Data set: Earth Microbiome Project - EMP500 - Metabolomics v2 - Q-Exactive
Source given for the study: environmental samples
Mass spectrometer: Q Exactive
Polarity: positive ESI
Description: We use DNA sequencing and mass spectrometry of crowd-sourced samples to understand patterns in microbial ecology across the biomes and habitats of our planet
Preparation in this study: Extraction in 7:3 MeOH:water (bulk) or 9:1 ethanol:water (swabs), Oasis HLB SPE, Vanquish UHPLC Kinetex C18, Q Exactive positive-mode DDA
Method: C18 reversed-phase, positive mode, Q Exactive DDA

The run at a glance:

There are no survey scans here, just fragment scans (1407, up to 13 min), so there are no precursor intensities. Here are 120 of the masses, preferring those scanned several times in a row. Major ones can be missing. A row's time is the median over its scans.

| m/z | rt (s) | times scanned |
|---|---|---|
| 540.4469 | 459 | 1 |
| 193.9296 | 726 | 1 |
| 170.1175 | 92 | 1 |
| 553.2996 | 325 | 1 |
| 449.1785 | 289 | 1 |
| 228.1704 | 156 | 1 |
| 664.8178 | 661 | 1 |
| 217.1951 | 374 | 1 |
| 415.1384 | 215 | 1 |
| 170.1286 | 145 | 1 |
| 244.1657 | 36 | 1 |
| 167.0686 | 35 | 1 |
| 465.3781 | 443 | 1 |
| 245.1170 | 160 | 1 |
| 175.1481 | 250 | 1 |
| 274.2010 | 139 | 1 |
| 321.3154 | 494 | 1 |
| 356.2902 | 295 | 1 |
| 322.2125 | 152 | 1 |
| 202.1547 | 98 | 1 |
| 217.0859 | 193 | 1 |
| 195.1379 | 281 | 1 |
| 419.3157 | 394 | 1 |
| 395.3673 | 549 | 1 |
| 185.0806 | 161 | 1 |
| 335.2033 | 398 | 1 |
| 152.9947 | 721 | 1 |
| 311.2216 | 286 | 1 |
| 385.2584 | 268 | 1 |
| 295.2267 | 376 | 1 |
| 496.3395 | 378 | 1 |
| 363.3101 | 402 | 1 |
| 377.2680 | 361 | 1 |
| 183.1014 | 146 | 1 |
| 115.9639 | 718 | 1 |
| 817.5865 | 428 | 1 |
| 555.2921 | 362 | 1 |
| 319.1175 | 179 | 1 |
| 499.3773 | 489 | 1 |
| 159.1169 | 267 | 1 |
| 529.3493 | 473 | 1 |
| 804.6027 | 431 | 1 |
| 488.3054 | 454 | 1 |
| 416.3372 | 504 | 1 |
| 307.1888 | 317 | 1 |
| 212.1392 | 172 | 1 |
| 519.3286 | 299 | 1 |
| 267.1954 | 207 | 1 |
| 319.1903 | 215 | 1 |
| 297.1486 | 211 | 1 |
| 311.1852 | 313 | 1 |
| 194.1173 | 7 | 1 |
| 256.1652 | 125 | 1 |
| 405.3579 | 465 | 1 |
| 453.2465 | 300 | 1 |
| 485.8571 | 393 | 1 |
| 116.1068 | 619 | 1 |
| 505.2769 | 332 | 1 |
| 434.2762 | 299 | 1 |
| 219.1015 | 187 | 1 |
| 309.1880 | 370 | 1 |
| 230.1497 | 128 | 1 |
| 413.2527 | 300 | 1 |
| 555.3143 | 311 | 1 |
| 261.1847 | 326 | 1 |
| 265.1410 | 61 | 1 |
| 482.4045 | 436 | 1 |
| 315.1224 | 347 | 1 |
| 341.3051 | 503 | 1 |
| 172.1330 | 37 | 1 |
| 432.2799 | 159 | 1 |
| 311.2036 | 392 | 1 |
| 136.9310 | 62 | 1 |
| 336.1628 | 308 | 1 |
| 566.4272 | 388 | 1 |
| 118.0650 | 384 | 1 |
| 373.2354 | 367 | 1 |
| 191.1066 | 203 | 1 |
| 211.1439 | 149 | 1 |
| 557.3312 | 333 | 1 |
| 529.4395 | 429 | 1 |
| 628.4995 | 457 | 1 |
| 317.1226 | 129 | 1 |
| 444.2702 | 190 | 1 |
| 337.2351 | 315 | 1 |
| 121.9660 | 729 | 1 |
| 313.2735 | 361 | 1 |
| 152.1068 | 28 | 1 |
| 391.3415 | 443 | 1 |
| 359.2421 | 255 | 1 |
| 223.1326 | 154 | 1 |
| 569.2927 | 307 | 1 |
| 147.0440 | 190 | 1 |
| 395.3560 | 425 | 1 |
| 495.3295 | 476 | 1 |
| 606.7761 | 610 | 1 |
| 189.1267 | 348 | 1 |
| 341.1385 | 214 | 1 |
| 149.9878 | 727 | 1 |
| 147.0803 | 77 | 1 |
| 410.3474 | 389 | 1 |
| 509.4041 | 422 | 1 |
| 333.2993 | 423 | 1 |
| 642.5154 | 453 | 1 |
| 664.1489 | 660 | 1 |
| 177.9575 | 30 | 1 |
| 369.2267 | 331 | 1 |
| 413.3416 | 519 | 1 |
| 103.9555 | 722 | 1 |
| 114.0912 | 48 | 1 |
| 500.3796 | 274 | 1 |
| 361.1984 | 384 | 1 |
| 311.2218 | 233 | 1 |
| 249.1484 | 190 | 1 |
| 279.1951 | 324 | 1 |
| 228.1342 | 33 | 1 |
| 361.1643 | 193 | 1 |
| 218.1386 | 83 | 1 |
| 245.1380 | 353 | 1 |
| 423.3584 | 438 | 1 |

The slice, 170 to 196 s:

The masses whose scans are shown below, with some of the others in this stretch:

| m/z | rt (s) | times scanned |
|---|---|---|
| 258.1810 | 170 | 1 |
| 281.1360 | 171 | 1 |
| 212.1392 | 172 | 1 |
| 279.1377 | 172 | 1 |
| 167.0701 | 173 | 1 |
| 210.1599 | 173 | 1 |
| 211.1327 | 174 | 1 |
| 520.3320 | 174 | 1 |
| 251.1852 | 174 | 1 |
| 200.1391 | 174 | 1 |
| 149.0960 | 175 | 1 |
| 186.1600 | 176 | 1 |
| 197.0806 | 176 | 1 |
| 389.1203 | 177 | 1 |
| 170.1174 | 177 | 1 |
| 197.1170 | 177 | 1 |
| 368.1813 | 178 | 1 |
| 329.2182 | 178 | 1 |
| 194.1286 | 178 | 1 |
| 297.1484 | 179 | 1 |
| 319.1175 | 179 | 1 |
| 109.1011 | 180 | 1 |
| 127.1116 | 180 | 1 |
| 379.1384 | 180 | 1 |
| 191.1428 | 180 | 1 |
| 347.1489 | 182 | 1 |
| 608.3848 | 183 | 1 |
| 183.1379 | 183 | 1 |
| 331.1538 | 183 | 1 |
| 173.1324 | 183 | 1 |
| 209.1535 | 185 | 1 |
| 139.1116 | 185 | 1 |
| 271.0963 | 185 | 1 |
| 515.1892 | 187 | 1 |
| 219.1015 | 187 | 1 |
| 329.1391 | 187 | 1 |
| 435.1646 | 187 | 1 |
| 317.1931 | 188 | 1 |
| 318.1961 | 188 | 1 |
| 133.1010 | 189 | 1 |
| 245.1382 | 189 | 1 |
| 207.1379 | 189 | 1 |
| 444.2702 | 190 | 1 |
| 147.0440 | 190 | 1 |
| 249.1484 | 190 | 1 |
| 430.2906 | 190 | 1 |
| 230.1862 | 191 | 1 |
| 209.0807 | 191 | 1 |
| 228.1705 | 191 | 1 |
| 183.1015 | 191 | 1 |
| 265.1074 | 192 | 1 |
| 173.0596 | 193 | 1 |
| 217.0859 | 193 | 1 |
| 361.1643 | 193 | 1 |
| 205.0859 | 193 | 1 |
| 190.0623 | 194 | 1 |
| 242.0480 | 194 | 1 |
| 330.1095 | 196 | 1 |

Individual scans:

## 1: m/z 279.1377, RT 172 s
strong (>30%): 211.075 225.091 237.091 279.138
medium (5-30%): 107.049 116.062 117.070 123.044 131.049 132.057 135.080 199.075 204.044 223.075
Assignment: The ion is C19H19O2+.
Peak assignments: 279.138 C19H19O2+ (precursor); 237.091 C16H13O2+ (C3H6 lost); 225.091 C15H13O2+ (C4H6 lost); 223.075 C15H11O2+ (C4H8 lost); 211.075 C14H11O2+ (C5H8 lost); 199.075 C13H11O2+ (C6H8 lost); 135.080 C9H11O+; 132.057 C9H8O+•; 131.049 C9H7O+; 123.044 C7H7O2+; 117.070 C9H9+; 107.049 C7H7O+

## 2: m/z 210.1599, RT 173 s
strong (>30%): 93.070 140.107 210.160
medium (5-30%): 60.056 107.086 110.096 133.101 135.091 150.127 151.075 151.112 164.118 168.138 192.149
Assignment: C11H20N3O+; most likely C11H19N3O as [M+H]+. No structure assigned.
Peak assignments: 210.160 C11H20N3O+ (precursor); 192.149 C11H18N3+ (H2O lost); 168.138 C10H18NO+ (CH2N2 lost); 164.118 C9H14N3+ (C2H6O lost); 151.112 C10H15O+ (CH5N3 lost); 150.127 C10H16N+ (CH4N2O lost); 140.107 C8H14NO+ (C3H6N2 lost); 135.091 C8H11N2+ (C3H9NO lost); 133.101 C10H13+ (CH7N3O lost); 110.096 C7H12N+; 107.086 C8H11+; 93.070 C7H9+

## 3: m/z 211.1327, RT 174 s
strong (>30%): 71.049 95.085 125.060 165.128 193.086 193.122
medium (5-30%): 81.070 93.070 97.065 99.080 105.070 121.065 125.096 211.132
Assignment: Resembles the [M+H-H2O]+ spectrum of 2-(6-hydroxy-6-methyloctyl)-2H-furan-5-one (CCC(C)(O)CCCCCC1C=CC(=O)O1, m/z 209.1536); the precursor differs by +O -CH2. That gives C12H19O3+. Treat the relationship as a lead only.
Peak assignments: 211.132 C12H19O3+ (precursor); 193.122 C12H17O2+ (H2O lost); 165.128 C11H17O+ (CH2O2 lost); 125.096 C8H13O+ (C4H6O2 lost); 125.060 C7H9O2+ (C5H10O lost); 121.065 C8H9O+ (C4H10O2 lost); 105.070 C8H9+; 99.080 C6H11O+; 97.065 C6H9O+; 95.085 C7H11+; 93.070 C7H9+; 81.070 C6H9+; 71.049 C4H7O+

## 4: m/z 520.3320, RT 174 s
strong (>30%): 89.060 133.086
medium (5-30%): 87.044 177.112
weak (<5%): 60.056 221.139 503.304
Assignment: [M+NH4]+ of undecaethylene glycol (C22H46O12); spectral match. OCCOCCOCCOCCOCCOCCOCCOCCOCCOCCOCCO.
Peak assignments: 221.139 C10H21O5+; 177.112 C8H17O4+; 133.086 C6H13O3+; 89.060 C4H9O2+; 87.044 C4H7O2+

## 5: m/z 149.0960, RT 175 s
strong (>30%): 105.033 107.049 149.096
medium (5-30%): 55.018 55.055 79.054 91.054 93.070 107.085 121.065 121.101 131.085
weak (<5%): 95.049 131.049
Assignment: The ion is C10H13O+.
Peak assignments: 149.096 C10H13O+ (precursor); 131.085 C10H11+ (H2O lost); 121.101 C9H13+ (CO lost); 121.065 C8H9O+ (C2H4 lost); 107.085 C8H11+ (C2H2O lost); 107.049 C7H7O+ (C3H6 lost); 105.033 C7H5O+ (C3H8 lost); 95.049 C6H7O+ (C4H6 lost); 93.070 C7H9+ (C3H4O lost); 91.054 C7H7+ (C3H6O lost); 79.054 C6H7+ (C4H6O lost); 55.055 C4H7+ (C6H6O lost); 55.018 C3H3O+ (C7H10 lost)

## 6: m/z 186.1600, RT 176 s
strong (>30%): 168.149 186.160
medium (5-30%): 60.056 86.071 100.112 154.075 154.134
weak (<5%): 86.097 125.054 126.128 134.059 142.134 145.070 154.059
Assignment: The ion is C9H20N3O+.
Peak assignments: 186.160 C9H20N3O+ (precursor); 168.149 C9H18N3+ (H2O lost); 154.134 C8H16N3+ (CH4O lost); 142.134 C7H16N3+ (C2H4O lost); 126.128 C8H16N+ (CH4N2O lost); 100.112 C6H14N+ (C3H6N2O lost); 86.097 C5H12N+; 86.071 C3H8N3+

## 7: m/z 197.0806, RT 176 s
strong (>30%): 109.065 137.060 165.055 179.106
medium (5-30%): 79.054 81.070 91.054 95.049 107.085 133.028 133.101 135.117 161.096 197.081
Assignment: The ion is C10H13O4+.
Peak assignments: 197.081 C10H13O4+ (precursor); 165.055 C9H9O3+ (CH4O lost); 137.060 C8H9O2+ (C2H4O2 lost); 133.028 C8H5O2+; 109.065 C7H9O+ (C3H4O3 lost); 107.085 C8H11+ (C2H2O4 lost); 95.049 C6H7O+; 91.054 C7H7+; 81.070 C6H9+; 79.054 C6H7+

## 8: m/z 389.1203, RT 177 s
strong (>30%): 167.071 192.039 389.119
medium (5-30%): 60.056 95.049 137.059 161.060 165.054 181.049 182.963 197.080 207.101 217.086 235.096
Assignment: Tentative composition C18H22NaO8+.
Possible structures for C18H22O8 [M+Na]+ (probability): COc1cc(C(O)C(CO)Oc2c(OC)cc(O)cc2OC)ccc1O (0.13); COc1ccc(C(O)C(O)c2cc(OC)c(OC)c(OC)c2)c(O)c1O (0.04); other (0.83)
Peak assignments: 389.119 C18H22NaO8+ (precursor); 235.096 C13H15O4+; 217.086 C13H13O3+; 207.101 C12H15O3+; 197.080 C10H13O4+; 192.039 C8H9NaO4+•; 181.049 C9H9O4+; 167.071 C9H11O3+; 165.054 C9H9O3+; 161.060 C10H9O2+; 137.059 C8H9O2+; 95.049 C6H7O+

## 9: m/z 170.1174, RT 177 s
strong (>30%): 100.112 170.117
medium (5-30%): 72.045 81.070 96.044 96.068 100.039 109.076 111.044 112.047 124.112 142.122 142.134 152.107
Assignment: The ion is C9H16NO2+.
Peak assignments: 170.117 C9H16NO2+ (precursor); 152.107 C9H14NO+ (H2O lost); 142.122 C8H16NO+ (CO lost); 124.112 C8H14N+ (CH2O2 lost); 111.044 C6H7O2+ (C3H9N lost); 100.112 C6H14N+ (C3H2O2 lost); 100.039 C4H6NO2+ (C5H10 lost); 96.044 C5H6NO+ (C4H10O lost); 81.070 C6H9+ (C3H7NO2 lost); 72.045 C3H6NO+ (C6H10O lost)

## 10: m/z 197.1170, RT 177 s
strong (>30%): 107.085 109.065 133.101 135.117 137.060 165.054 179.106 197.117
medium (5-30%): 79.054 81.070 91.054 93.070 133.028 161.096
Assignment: C11H17O3+; most likely C11H16O3 as [M+H]+. No structure assigned.
Possible structures for C11H16O3 [M+H]+ (probability): Loliolide, CC1(C)CC(O)CC2(C)OC(=O)C=C12 (0.30); other (0.70)
Peak assignments: 197.117 C11H17O3+ (precursor); 179.106 C11H15O2+ (H2O lost); 161.096 C11H13O+ (2 H2O lost); 137.060 C8H9O2+ (C3H8O lost); 135.117 C10H15+ (CH2O3 lost); 133.101 C10H13+ (CH2O2 + H2O lost); 109.065 C7H9O+ (C4H8O2 lost); 107.085 C8H11+ (C3H6O3 lost); 93.070 C7H9+; 91.054 C7H7+; 81.070 C6H9+; 79.054 C6H7+

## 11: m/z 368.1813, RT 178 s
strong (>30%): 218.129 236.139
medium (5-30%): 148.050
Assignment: C17H26N3O6+; most likely C17H25N3O6 as [M+H]+. No structure assigned. Likely class: Pyrimidine nucleosides.
Possible structures for C17H25N3O6 [M+H]+ (probability): CCCCCC(O)c1cnc2ccn(C3OC(CO)C(O)C3O)c(=O)n12 (in silico) (0.15); other (0.85)
Peak assignments: 236.139 C12H18N3O2+; 218.129 C12H16N3O+; 148.050 C7H6N3O+

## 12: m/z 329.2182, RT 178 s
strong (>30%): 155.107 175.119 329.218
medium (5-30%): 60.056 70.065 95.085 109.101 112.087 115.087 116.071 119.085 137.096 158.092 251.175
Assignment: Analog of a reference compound (CCCC=CC(=O)NC(CCCNC(=N)N)C(=O)O); mass difference +58.0419, +C3H6O. Likely C15H28N4O4, observed as [M+H]+. The formula is firmer than the structure.
Peak assignments: 329.218 C15H29N4O4+ (precursor); 251.175 C14H23N2O2+ (CH6N2O2 lost); 175.119 C6H15N4O2+; 158.092 C6H12N3O2+; 155.107 C9H15O2+; 137.096 C9H13O+; 116.071 C5H10NO2+; 115.087 C5H11N2O+; 112.087 C5H10N3+; 70.065 C4H8N+

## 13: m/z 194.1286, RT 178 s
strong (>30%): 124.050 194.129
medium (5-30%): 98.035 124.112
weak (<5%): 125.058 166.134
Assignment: The ion is C10H16N3O+.
Peak assignments: 194.129 C10H16N3O+ (precursor); 124.112 C8H14N+ (C2H2N2O lost); 124.050 C5H6N3O+ (C5H10 lost); 98.035 C3H4N3O+ (C7H12 lost)

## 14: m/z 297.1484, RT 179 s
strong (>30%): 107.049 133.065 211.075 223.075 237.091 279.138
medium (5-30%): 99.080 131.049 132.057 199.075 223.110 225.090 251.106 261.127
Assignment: The ion is C19H21O3+. This ion alone may not settle the call.
Peak assignments: 279.138 C19H19O2+ (H2O lost); 261.127 C19H17O+ (2 H2O lost); 251.106 C17H15O2+ (C2H6O lost); 237.091 C16H13O2+ (C3H8O lost); 225.090 C15H13O2+ (C4H8O lost); 223.075 C15H11O2+ (C4H10O lost); 211.075 C14H11O2+ (C5H10O lost); 199.075 C13H11O2+ (C6H10O lost); 133.065 C9H9O+; 132.057 C9H8O+•; 131.049 C9H7O+; 107.049 C7H7O+; 99.080 C6H11O+

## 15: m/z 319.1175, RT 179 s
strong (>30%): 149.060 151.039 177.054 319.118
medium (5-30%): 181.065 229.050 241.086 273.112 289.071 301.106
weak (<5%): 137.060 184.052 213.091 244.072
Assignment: C17H19O6+; most likely C17H18O6 as [M+H]+. No structure assigned.
Possible structures for C17H18O6 [M+H]+ (probability): COc1cc(C(=O)C(CO)c2ccc(O)c(OC)c2)ccc1O (0.41); Erone, COc1cc(C(=O)C(CO)Oc2ccccc2OC)ccc1O (0.18); COc1ccc(C(=O)C(O)Cc2ccc(O)c(OC)c2)c(O)c1 (0.07); COc1ccc(O)c(C(=O)C(CO)c2ccc(OC)c(O)c2)c1 (0.04); other (0.30)
Peak assignments: 319.118 C17H19O6+ (precursor); 301.106 C17H17O5+ (H2O lost); 289.071 C15H13O6+ (C2H6 lost); 273.112 C16H17O4+ (CH2O2 lost); 241.086 C15H13O3+ (C2H6O3 lost); 229.050 C13H9O4+ (C4H10O2 lost); 213.091 C14H13O2+; 181.065 C13H9O+; 177.054 C10H9O3+; 151.039 C8H7O3+; 149.060 C9H9O2+; 137.060 C8H9O2+

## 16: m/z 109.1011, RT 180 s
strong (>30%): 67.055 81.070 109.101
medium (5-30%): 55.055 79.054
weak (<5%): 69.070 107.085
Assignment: The ion is C8H13+.
Peak assignments: 109.101 C8H13+ (precursor); 81.070 C6H9+ (C2H4 lost); 79.054 C6H7+ (C2H6 lost); 67.055 C5H7+ (C3H6 lost); 55.055 C4H7+ (C4H6 lost)

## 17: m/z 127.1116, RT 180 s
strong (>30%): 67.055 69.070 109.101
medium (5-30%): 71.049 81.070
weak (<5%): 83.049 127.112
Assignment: The ion is C8H15O+.
Possible structures for C8H14O [M+H]+ (probability): sulcatone, CC(=O)CCC=C(C)C (0.32); 5-Octen-2-one, CCC=CCCC(C)=O (0.05); 5-Methyl-5-hepten-2-one, CC=C(C)CCC(C)=O (0.05); other (0.58)
Peak assignments: 127.112 C8H15O+ (precursor); 109.101 C8H13+ (H2O lost); 81.070 C6H9+ (C2H6O lost); 71.049 C4H7O+ (C4H8 lost); 69.070 C5H9+ (C3H6O lost); 67.055 C5H7+ (C3H8O lost)

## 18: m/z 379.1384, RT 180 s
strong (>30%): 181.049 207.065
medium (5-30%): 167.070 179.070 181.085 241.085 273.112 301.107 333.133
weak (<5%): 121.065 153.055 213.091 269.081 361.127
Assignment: The ion is C19H23O8+.
Peak assignments: 333.133 C18H21O6+ (CH2O2 lost); 301.107 C17H17O5+ (C2H6O3 lost); 273.112 C16H17O4+; 269.081 C16H13O4+; 241.085 C15H13O3+; 213.091 C14H13O2+; 207.065 C11H11O4+; 181.049 C9H9O4+; 179.070 C10H11O3+; 167.070 C9H11O3+; 153.055 C8H9O3+

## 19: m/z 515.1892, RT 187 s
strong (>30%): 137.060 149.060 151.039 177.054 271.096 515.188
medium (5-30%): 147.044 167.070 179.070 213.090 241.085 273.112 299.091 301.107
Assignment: [M+H]+ of C27H30O10; a weak lead is COc1cc(C(CO)C(=O)c2ccc(OC(CO)C(O)c3ccc(O)c(OC)c3)c(OC)c2)ccc1O or something close to it.
Possible structures for C27H30O10 [M+H]+ (probability): COc1cc(C(CO)C(=O)c2ccc(OC(CO)C(O)c3ccc(O)c(OC)c3)c(OC)c2)ccc1O (0.34); other (0.66)
Peak assignments: 515.188 C27H31O10+ (precursor); 301.107 C17H17O5+; 299.091 C17H15O5+; 273.112 C16H17O4+; 271.096 C16H15O4+; 241.085 C15H13O3+; 213.090 C14H13O2+; 179.070 C10H11O3+; 177.054 C10H9O3+; 167.070 C9H11O3+; 151.039 C8H7O3+; 149.060 C9H9O2+; 147.044 C9H7O2+; 137.060 C8H9O2+

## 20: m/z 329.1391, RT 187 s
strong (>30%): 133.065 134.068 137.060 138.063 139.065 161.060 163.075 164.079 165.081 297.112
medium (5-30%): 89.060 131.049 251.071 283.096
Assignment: Tentative composition C19H21O5+.
Peak assignments: 297.112 C18H17O4+ (CH4O lost); 283.096 C17H15O4+ (C2H6O lost); 251.071 C16H11O3+; 163.075 C10H11O2+; 161.060 C10H9O2+; 137.060 C8H9O2+; 133.065 C9H9O+; 131.049 C9H7O+

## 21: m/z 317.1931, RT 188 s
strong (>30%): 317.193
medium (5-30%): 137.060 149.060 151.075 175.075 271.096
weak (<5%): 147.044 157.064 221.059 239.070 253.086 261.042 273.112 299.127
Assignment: Tentative composition C14H30NaO6+. This ion alone may not settle the call.

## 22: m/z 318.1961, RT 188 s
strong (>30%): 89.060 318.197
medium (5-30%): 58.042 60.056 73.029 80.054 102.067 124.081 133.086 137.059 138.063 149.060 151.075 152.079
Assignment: Small ions: 89.060 C4H9O2+, 73.029 C3H5O2+.

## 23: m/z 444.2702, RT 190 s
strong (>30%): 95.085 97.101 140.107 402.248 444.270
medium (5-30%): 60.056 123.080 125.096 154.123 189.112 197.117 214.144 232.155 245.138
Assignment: Tentative composition C21H38N3O7+.
Peak assignments: 444.270 C21H38N3O7+ (precursor); 402.248 C20H36NO7+ (CH2N2 lost); 245.138 C12H21O5+; 232.155 C11H22NO4+; 214.144 C11H20NO3+; 197.117 C11H17O3+; 189.112 C9H17O4+; 154.123 C9H16NO+; 140.107 C8H14NO+; 125.096 C8H13O+; 123.080 C8H11O+; 97.101 C7H13+; 95.085 C7H11+

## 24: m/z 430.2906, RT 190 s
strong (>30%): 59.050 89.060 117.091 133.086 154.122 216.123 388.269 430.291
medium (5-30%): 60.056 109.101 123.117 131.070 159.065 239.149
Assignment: Tentative formulas, best first: C21H40N3O6+, score 0.52. Top candidate: [M+H]+ of C21H39N3O6. Assuming C21H40N3O6+: assigned ions: 388.269 C20H38NO6+, 239.149 C10H23O6+, 216.123 C10H18NO4+, 159.065 C7H11O4+, 154.122 C9H16NO+, 131.070 C6H11O3+, 123.117 C9H15+, 117.091 C6H13O2+, 109.101 C8H13+, 59.050 C3H7O+.

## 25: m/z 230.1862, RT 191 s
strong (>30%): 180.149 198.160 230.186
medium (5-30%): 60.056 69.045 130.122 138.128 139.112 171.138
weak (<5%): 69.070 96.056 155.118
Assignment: The ion is C11H24N3O2+.
Peak assignments: 230.186 C11H24N3O2+ (precursor); 198.160 C10H20N3O+ (CH4O lost); 180.149 C10H18N3+; 171.138 C10H19O2+ (CH5N3 lost); 155.118 C8H15N2O+ (C3H9NO lost); 139.112 C9H15O+ (C2H9N3O lost); 138.128 C9H16N+ (C2H8N2O2 lost); 130.122 C7H16NO+; 96.056 C4H6N3+; 69.045 C3H5N2+

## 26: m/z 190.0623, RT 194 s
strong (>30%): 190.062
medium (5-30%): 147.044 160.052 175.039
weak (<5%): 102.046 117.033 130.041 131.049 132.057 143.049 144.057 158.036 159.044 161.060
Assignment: Probably not a sample metabolite as such: calcium adduct ion, CaC5H14N2O3+.

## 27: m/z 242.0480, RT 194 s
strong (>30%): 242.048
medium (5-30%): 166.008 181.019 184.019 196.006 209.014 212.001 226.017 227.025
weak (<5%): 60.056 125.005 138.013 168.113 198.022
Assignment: C10H12NO4S+; most likely C10H11NO4S as [M+H]+. No structure assigned.
Peak assignments: 242.048 C10H12NO4S+ (precursor); 227.025 C9H9NO4S+•; 226.017 C9H8NO4S+ (CH4 lost); 212.001 C8H6NO4S+ (C2H6 lost); 209.014 C9H7NO3S+•; 198.022 C8H8NO3S+ (C2H4O lost); 196.006 C8H6NO3S+ (C2H6O lost); 184.019 C8H8O3S+•; 181.019 C8H7NO2S+•; 166.008 C8H6O2S+•; 138.013 C7H6OS+•; 125.005 C6H5OS+

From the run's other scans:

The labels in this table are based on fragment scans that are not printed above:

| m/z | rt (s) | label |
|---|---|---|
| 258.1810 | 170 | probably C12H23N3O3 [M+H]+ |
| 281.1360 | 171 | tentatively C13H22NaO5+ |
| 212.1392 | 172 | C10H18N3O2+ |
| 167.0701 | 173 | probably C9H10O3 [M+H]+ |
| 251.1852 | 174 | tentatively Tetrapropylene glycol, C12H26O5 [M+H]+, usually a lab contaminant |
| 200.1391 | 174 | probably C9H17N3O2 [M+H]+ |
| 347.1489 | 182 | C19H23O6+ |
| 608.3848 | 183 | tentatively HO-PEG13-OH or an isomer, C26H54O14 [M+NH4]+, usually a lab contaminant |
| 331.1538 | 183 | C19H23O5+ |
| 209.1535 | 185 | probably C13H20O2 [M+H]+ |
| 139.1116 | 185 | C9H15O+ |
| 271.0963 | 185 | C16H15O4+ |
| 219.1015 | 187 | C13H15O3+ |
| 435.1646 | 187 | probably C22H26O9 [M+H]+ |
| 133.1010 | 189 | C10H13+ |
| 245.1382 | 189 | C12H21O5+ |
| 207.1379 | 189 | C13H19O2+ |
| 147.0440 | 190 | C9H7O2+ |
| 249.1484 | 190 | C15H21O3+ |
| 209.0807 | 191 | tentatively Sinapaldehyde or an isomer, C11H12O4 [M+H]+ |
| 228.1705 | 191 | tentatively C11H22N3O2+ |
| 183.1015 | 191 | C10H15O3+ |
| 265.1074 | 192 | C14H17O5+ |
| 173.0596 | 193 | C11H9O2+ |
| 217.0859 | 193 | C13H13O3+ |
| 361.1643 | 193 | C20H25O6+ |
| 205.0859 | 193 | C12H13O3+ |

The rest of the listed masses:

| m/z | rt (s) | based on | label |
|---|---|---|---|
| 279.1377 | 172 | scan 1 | C19H19O2+ |
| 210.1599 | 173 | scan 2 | probably C11H19N3O [M+H]+ |
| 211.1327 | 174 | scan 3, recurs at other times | C12H19O3+ (perhaps background, or a peak's tail) |
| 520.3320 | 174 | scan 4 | putatively undecaethylene glycol, C22H46O12 [M+NH4]+, usually a lab contaminant |
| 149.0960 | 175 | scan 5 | C10H13O+ |
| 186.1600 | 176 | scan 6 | C9H20N3O+ |
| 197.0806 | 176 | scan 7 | C10H13O4+ |
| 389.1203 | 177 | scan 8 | tentatively C18H22NaO8+ |
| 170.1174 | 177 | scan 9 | C9H16NO2+ |
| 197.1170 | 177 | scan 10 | probably C11H16O3 [M+H]+ |
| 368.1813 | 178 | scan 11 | probably C17H25N3O6 [M+H]+ |
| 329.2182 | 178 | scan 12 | probably C15H28N4O4 [M+H]+ |
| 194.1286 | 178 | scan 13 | C10H16N3O+ |
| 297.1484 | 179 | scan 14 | probably C19H21O3+ |
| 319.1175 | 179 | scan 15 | probably C17H18O6 [M+H]+ |
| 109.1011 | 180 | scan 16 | C8H13+ |
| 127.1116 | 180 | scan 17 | C8H15O+ |
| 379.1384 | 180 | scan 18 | C19H23O8+ |
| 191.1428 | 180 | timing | probably [M+H-H2O]+ of the molecule that gives 209.1535 (C13H20O2) |
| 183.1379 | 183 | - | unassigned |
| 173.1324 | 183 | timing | probably [M+H-2H2O]+ of the molecule that gives 209.1535 (C13H20O2) |
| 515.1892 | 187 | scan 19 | tentatively COc1cc(C(CO)C(=O)c2ccc(OC(CO)C(O)c3ccc(O)c(OC)c3)c(OC)c2)ccc1O or an isomer, C27H30O10 [M+H]+ |
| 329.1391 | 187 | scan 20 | tentatively C19H21O5+ |
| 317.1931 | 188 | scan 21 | tentatively C14H30NaO6+ |
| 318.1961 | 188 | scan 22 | unassigned |
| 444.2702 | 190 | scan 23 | tentatively C21H38N3O7+ |
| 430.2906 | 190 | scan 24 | unassigned |
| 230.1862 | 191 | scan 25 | C11H24N3O2+ |
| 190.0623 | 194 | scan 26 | probably a calcium adduct ion |
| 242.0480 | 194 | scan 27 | probably C10H11NO4S [M+H]+ |
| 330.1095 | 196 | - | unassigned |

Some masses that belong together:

- At 185 s, 3 masses probably come from one molecule, C13H20O2: 209.1535 [M+H]+, 191.1428 [M+H-H2O]+ and 173.1324 [M+H-2H2O]+.